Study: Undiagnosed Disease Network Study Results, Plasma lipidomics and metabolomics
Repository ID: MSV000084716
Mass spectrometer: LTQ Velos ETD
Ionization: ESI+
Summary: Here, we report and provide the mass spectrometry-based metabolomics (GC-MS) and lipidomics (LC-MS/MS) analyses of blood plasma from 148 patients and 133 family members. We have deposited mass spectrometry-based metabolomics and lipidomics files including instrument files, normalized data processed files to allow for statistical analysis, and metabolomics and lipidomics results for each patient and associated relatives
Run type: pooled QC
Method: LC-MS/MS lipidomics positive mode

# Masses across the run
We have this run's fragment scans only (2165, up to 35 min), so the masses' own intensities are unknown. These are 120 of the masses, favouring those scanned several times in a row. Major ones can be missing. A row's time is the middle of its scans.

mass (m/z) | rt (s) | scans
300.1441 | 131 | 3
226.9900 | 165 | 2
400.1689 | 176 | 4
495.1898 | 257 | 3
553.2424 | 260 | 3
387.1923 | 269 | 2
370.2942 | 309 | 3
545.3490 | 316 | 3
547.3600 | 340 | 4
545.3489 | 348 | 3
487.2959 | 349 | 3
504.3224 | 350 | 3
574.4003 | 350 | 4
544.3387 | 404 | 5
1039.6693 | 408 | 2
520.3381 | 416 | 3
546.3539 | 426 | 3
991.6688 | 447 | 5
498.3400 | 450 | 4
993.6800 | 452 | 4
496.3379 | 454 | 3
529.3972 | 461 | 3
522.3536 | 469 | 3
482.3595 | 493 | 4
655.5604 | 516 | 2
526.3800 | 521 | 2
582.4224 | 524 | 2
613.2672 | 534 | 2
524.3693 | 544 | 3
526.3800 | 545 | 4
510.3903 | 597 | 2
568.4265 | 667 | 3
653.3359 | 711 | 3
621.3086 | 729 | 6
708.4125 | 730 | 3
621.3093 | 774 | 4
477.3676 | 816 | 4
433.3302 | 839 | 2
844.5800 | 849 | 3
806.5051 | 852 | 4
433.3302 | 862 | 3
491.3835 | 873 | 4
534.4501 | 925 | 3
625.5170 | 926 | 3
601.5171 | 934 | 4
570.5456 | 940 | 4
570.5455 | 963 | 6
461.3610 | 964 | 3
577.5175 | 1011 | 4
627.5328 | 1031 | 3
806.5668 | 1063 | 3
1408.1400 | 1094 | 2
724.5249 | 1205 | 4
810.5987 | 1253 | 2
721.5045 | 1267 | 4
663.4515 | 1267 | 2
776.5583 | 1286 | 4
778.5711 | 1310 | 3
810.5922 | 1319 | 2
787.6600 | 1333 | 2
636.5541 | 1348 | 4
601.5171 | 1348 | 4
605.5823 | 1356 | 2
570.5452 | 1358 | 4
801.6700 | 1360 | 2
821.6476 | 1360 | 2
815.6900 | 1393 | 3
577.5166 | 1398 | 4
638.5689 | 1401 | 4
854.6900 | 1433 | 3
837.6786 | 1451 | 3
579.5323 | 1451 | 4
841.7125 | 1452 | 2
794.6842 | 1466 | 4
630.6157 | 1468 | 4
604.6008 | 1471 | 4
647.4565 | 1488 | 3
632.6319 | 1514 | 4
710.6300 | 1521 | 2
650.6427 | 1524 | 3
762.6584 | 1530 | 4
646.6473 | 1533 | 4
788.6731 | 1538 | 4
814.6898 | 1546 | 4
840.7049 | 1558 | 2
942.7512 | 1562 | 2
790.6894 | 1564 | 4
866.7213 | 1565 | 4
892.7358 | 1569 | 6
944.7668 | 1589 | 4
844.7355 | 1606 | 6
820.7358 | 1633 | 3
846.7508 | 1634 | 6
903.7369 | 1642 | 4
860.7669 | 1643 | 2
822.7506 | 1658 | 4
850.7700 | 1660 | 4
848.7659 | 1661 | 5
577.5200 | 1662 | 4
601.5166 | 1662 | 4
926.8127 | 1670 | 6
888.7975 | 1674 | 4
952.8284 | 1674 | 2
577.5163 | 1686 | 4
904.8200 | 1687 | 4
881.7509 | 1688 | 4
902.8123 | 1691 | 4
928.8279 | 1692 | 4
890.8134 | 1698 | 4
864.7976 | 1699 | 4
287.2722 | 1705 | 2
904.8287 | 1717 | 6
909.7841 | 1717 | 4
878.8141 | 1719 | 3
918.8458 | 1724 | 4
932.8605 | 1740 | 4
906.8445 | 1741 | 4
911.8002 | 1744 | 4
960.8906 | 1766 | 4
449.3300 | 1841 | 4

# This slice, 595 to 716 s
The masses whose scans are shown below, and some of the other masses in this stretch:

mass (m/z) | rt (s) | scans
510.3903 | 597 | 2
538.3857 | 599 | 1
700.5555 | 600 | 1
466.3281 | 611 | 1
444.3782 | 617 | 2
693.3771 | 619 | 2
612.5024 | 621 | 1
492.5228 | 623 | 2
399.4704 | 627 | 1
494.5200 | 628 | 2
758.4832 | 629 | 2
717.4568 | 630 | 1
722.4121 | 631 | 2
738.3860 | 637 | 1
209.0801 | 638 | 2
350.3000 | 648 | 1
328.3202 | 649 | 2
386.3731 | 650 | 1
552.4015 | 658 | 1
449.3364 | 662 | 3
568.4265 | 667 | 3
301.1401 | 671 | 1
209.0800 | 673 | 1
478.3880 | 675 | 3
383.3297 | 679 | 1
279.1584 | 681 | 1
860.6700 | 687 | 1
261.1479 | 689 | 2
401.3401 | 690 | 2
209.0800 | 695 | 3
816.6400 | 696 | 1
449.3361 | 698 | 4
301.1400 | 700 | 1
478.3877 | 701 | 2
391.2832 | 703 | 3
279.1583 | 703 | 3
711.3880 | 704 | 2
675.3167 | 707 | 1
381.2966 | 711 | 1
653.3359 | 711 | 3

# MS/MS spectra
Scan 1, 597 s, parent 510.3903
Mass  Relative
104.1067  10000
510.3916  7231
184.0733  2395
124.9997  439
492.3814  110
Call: Probably LPC O-18:0, C26H56NO6P, as [M+H]+.
Assigned peaks: m/z 510.3916 C26H57NO6P+ precursor; m/z 184.0733 C5H15NO4P+; m/z 124.9997 C2H6O4P+; m/z 104.1067 C5H14NO+

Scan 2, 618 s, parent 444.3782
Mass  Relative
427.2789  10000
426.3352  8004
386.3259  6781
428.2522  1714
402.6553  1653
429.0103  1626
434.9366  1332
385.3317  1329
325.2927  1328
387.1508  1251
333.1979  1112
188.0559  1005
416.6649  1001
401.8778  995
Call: Reads as siloxane background ion. A better scan would help confirm this.

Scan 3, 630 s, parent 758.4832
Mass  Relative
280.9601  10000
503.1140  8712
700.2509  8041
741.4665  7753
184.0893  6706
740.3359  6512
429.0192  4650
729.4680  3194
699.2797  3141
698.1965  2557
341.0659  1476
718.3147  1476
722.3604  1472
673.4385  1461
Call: Ion formula probably C44H64N5O6+. This ion alone may not settle the call.

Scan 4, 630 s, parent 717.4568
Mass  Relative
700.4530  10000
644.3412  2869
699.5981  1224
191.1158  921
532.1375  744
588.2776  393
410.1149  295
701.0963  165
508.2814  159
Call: Likely Antioxidant TH-1790, Cc1cc(C(C)(C)C)c(O)c(C)c1Cn1c(=O)n(Cc2c(C)cc(C(C)(C)C)c(O)c2C)c(=O)n(Cc2c(C)cc(C(C)(C)C)c(O)c2C)c1=O (C42H57N3O6, [M+NH4]+). A better scan would help confirm this.
Assigned peaks: m/z 700.4530 C42H60N4O5+•
Possible structures for C42H57N3O6 [M+NH4]+ (probability): Antioxidant TH-1790, Cc1cc(C(C)(C)C)c(O)c(C)c1Cn1c(=O)n(Cc2c(C)cc(C(C)(C)C)c(O)c2C)c(=O)n(Cc2c(C)cc(C(C)(C)C)c(O)c2C)c1=O: 0.76; none of these: 0.24

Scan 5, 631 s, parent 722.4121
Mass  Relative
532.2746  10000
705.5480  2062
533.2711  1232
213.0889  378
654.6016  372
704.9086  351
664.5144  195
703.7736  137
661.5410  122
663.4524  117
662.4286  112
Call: Appears at about the same time as scan 4, and together they fit one molecule, C42H57N3O6, as [M+NH4]+ there and [M+Na]+ here. Tentatively Antioxidant TH-1790, Cc1cc(C(C)(C)C)c(O)c(C)c1Cn1c(=O)n(Cc2c(C)cc(C(C)(C)C)c(O)c2C)c(=O)n(Cc2c(C)cc(C(C)(C)C)c(O)c2C)c1=O (C42H57N3O6, [M+Na]+). A better scan would help confirm this.
Assigned peaks: m/z 533.2711 C30H40NNaO6+•; m/z 532.2746 C29H39N3NaO5+
Possible structures for C42H57N3O6 [M+Na]+ (probability): Antioxidant TH-1790, Cc1cc(C(C)(C)C)c(O)c(C)c1Cn1c(=O)n(Cc2c(C)cc(C(C)(C)C)c(O)c2C)c(=O)n(Cc2c(C)cc(C(C)(C)C)c(O)c2C)c1=O: 0.53; CCc1cc(Cn2c(=O)n(Cc3cc(CC)c(O)c(C(C)(C)C)c3)c(=O)n(Cc3cc(CC)c(O)c(C(C)(C)C)c3)c2=O)cc(C(C)(C)C)c1O: 0.03; CC(C)c1cc(Cn2c(=O)n(Cc3cc(C(C)C)c(O)c(C(C)C)c3)c(=O)n(Cc3cc(C(C)C)c(O)c(C(C)C)c3)c2=O)cc(C(C)C)c1O: 0.03; none of these: 0.41

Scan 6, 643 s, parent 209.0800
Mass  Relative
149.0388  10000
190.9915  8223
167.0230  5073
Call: Ion formula probably C11H13O4+. Much of the strong signal is not assigned to this ion.

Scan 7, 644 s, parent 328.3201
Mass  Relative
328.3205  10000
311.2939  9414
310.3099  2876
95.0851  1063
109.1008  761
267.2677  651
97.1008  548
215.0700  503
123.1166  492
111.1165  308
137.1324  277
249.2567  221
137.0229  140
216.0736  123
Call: [M+H]+ of C20H41NO2; probably NAE 18:0, CCCCCCCCCCCCCCCCCC(=O)NCCO or a near isomer.
Assigned peaks: m/z 328.3205 C20H42NO2+ precursor; m/z 311.2939 C20H39O2+; m/z 310.3099 C20H40NO+; m/z 267.2677 C18H35O+; m/z 123.1166 C9H15+; m/z 109.1008 C8H13+; m/z 97.1008 C7H13+; m/z 95.0851 C7H11+

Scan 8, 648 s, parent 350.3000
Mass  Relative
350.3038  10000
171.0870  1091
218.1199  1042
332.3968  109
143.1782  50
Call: Ion formula probably C20H41NNaO2+. This ion alone may not settle the call.

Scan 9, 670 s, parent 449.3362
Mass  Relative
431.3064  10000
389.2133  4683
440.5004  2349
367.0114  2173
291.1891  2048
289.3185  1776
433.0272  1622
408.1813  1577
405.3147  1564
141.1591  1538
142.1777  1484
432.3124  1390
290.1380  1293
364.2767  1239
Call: Ion formula probably C26H45N2O4+. A better scan would help confirm this.

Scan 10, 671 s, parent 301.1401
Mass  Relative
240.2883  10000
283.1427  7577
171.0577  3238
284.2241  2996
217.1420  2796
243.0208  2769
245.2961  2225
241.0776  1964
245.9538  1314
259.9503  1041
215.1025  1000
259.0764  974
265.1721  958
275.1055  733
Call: Ion formula probably C16H22NaO4+. A better scan would help confirm this.

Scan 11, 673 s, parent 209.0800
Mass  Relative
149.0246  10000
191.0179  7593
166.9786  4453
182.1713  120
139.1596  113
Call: Ion formula probably C11H13O4+. Much of the strong signal is not assigned to this ion.

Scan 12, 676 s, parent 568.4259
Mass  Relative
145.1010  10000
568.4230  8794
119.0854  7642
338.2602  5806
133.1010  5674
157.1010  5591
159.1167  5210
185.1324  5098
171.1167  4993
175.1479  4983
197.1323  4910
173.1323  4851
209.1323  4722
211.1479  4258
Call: Formula candidates: C36H59NO2P+, score 0.14. By mass alone: 173.1323 C13H17+, 171.1167 C13H15+, 159.1167 C12H15+, 157.1010 C12H13+, 145.1010 C11H13+, 133.1010 C10H13+, 119.0854 C9H11+.

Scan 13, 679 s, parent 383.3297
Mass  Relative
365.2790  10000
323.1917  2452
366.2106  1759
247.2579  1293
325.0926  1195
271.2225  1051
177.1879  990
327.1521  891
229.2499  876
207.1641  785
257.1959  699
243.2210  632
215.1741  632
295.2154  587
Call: Ion formula probably C27H43O+. A better scan would help confirm this.

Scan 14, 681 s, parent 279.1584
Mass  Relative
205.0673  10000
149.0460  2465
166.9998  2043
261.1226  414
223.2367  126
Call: The ion is C16H23O4+. A better scan would help confirm this. Much of the strong signal is not assigned to this ion.

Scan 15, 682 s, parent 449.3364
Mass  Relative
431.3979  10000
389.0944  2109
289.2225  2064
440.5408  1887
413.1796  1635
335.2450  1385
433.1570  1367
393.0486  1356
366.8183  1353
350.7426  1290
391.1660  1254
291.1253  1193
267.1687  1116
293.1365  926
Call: Ion formula probably C26H45N2O4+. A better scan would help confirm this. Much of the strong signal is not assigned to this ion.

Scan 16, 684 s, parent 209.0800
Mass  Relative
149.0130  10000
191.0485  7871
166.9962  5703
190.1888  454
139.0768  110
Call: The ion is C11H13O4+. A better scan would help confirm this. Much of the strong signal is not assigned to this ion.

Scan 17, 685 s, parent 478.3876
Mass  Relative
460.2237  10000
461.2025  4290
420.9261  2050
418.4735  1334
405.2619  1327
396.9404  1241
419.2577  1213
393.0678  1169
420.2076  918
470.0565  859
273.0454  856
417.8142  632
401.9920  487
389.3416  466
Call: Ion formula probably C29H52NO4+. Much of the strong signal is not assigned to this ion.

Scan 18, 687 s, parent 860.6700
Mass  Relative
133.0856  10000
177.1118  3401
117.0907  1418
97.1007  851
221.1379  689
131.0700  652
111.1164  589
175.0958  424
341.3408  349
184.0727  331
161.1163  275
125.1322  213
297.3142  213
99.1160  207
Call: [M+NH4]+ of C44H90O14; a weak lead is CCCCCCCCCCCCCCCCCCOCCOCCOCCOCCOCCOCCOCCOCCOCCOCCOCCOCCOCCO or something close to it.
Assigned peaks: m/z 221.1379 C10H21O5+; m/z 177.1118 C8H17O4+; m/z 175.0958 C8H15O4+; m/z 133.0856 C6H13O3+; m/z 131.0700 C6H11O3+; m/z 117.0907 C6H13O2+; m/z 111.1164 C8H15+; m/z 97.1007 C7H13+

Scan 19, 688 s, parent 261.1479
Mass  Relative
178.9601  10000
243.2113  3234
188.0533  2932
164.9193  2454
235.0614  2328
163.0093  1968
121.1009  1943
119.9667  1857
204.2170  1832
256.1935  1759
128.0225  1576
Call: Ion formula probably C16H21O3+. A better scan would help confirm this.

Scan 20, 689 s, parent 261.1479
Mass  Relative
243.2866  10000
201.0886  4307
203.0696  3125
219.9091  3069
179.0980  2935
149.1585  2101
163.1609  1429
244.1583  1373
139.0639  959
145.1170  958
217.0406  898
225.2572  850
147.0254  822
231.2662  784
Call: Ion formula probably C16H21O3+. A better scan would help confirm this. Much of the strong signal is not assigned to this ion.

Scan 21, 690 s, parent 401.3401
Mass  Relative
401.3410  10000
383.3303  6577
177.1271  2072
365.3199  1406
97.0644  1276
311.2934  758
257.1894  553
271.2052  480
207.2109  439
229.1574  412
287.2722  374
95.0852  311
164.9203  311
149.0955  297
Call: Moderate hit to 7-alpha-hydroxy-4-cholesten-3-one, CC(C)CCCC(C)C1CCC2C3C(O)CC4=CC(=O)CCC4(C)C3CCC12C; C27H44O2 as [M+H]+. The formula is firmer than the structure. The spectrum does not separate it from 7alpha-Hydroxy-4-cholesten-3-one (CC(C)CCCC(C)C1CCC2C3C(O)C=C4CC(=O)CCC4(C)C3CCC12C).
Assigned peaks: m/z 401.3410 C27H45O2+ precursor; m/z 383.3303 C27H43O+; m/z 365.3199 C27H41+; m/z 287.2722 C21H35+; m/z 271.2052 C19H27O+; m/z 257.1894 C18H25O+; m/z 229.1574 C16H21O+; m/z 207.2109 C15H27+; m/z 177.1271 C12H17O+; m/z 149.0955 C10H13O+; m/z 97.0644 C6H9O+; m/z 95.0852 C7H11+

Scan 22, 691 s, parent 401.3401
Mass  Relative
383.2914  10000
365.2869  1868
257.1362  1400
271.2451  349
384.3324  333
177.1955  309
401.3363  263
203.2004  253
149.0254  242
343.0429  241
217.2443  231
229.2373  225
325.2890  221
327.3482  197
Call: The ion is C27H45O2+. A better scan would help confirm this. Much of the strong signal is not assigned to this ion.

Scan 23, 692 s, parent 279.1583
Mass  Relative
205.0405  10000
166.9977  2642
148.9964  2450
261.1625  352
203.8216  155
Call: Ion formula probably C16H23O4+. Much of the strong signal is not assigned to this ion.

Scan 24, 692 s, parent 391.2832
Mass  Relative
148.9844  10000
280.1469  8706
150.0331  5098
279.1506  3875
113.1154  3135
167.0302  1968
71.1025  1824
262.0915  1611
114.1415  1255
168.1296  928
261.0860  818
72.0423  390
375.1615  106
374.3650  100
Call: Ion formula probably C24H39O4+. A better scan would help confirm this. Much of the strong signal is not assigned to this ion.

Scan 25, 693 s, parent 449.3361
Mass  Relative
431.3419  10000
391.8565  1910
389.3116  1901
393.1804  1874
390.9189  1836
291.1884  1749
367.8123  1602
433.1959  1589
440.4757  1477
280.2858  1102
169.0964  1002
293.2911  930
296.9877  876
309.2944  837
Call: Ion formula probably C26H45N2O4+. A better scan would help confirm this. Much of the strong signal is not assigned to this ion.

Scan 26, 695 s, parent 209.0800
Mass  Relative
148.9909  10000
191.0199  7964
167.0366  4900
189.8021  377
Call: Likely magnesium adduct ion: MgC5H17N2O3S+. A better scan would help confirm this.

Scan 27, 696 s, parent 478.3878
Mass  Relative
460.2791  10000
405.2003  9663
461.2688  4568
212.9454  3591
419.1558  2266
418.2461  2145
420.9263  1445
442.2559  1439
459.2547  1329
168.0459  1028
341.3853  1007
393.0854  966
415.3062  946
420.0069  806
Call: Ion formula probably C29H52NO4+. A better scan would help confirm this. Much of the strong signal is not assigned to this ion.

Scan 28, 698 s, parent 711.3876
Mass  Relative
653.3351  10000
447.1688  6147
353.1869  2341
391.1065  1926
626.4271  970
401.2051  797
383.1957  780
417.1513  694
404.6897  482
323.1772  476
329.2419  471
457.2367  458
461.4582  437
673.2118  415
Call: No confident match or formula.

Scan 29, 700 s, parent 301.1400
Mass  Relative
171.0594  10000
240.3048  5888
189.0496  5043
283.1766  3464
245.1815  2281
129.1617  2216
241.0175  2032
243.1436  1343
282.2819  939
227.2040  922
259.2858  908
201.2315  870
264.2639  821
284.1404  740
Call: The ion is C16H22NaO4+. A better scan would help confirm this.

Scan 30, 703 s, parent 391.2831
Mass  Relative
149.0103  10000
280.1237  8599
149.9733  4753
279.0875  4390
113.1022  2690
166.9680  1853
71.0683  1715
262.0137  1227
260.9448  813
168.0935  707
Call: Ion formula probably C24H39O4+. A better scan would help confirm this. Much of the strong signal is not assigned to this ion.

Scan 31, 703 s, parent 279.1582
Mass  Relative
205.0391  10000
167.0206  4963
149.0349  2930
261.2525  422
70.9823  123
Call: Ion formula probably C16H23O4+. Much of the strong signal is not assigned to this ion.

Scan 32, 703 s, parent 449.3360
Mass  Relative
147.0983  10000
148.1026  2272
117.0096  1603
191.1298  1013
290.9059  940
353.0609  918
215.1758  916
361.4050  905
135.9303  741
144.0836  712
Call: Ion formula probably C26H45N2O4+. A better scan would help confirm this. Much of the strong signal is not assigned to this ion.

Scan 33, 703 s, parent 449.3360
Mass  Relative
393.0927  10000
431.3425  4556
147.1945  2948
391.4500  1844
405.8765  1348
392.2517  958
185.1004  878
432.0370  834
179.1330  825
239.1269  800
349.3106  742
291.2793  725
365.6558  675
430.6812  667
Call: Ion formula probably C26H45N2O4+. A better scan would help confirm this.

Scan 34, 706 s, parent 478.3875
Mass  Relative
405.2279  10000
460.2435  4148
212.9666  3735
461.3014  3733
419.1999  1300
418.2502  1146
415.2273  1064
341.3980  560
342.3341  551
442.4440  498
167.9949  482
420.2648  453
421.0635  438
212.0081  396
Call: Ion formula probably C29H52NO4+. A better scan would help confirm this. Much of the strong signal is not assigned to this ion.

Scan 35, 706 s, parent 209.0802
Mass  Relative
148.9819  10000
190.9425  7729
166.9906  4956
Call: Ion formula probably C11H13O4+. Much of the strong signal is not assigned to this ion.

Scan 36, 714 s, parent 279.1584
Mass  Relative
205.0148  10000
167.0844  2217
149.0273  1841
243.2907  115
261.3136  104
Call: Ion formula probably C16H23O4+. Much of the strong signal is not assigned to this ion.

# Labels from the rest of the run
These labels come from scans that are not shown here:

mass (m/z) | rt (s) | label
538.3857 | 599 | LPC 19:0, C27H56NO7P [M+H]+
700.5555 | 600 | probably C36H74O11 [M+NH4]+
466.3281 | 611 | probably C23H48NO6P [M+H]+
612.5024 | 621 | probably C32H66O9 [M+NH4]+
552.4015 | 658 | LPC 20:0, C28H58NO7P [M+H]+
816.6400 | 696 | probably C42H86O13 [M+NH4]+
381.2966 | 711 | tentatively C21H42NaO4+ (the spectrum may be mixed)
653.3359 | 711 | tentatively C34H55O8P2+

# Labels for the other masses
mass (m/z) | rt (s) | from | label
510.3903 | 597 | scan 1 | likely LPC O-18:0, C26H56NO6P [M+H]+
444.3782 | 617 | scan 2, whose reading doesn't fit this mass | unlabelled
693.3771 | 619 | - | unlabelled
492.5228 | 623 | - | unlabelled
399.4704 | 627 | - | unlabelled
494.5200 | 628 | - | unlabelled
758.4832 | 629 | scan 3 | tentatively C44H64N5O6+
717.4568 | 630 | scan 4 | likely Antioxidant TH-1790, C42H57N3O6 [M+NH4]+, usually a lab contaminant
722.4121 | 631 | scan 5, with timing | probably [M+Na]+ of the molecule that gives 717.4568 (likely Antioxidant TH-1790), usually a lab contaminant
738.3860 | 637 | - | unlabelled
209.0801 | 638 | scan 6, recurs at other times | tentatively C11H13O4+ (the spectrum may be mixed) (perhaps background, or a peak's tail)
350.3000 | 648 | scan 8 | tentatively C20H41NNaO2+
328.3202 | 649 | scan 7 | likely NAE 18:0 or an isomer, C20H41NO2 [M+H]+
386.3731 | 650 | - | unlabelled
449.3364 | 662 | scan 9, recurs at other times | tentatively C26H45N2O4+ (perhaps background, or a peak's tail)
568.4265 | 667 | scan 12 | unlabelled
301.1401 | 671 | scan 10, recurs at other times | tentatively C16H22NaO4+ (perhaps background, or a peak's tail)
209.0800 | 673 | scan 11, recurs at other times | tentatively C11H13O4+ (the spectrum may be mixed) (perhaps background, or a peak's tail)
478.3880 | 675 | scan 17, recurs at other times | tentatively C29H52NO4+ (the spectrum may be mixed) (perhaps background, or a peak's tail)
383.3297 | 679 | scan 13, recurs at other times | tentatively C27H43O+ (perhaps background, or a peak's tail)
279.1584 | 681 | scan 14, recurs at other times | probably C16H23O4+ (the spectrum may be mixed) (perhaps background, or a peak's tail)
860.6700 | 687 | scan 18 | tentatively CCCCCCCCCCCCCCCCCCOCCOCCOCCOCCOCCOCCOCCOCCOCCOCCOCCOCCOCCO or an isomer, C44H90O14 [M+NH4]+, usually a lab contaminant
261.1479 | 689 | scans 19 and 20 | tentatively C16H21O3+
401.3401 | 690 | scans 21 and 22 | tentatively 7-alpha-hydroxy-4-cholesten-3-one or an isomer, C27H44O2 [M+H]+
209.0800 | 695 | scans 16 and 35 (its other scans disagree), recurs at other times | probably C11H13O4+ (the spectrum may be mixed) (perhaps background, or a peak's tail)
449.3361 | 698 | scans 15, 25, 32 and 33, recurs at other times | tentatively C26H45N2O4+ (the spectrum may be mixed) (perhaps background, or a peak's tail)
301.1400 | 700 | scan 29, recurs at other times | probably C16H22NaO4+ (perhaps background, or a peak's tail)
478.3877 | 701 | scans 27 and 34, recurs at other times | tentatively C29H52NO4+ (the spectrum may be mixed) (perhaps background, or a peak's tail)
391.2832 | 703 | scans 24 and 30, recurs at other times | tentatively C24H39O4+ (the spectrum may be mixed) (perhaps background, or a peak's tail)
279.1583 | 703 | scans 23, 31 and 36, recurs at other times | tentatively C16H23O4+ (the spectrum may be mixed) (perhaps background, or a peak's tail)
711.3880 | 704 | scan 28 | unlabelled
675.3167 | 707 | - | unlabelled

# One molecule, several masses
- At 630 s, 2 masses probably come from one molecule, likely Antioxidant TH-1790 (C42H57N3O6), usually a lab contaminant: 717.4568 [M+NH4]+ and 722.4121 [M+Na]+.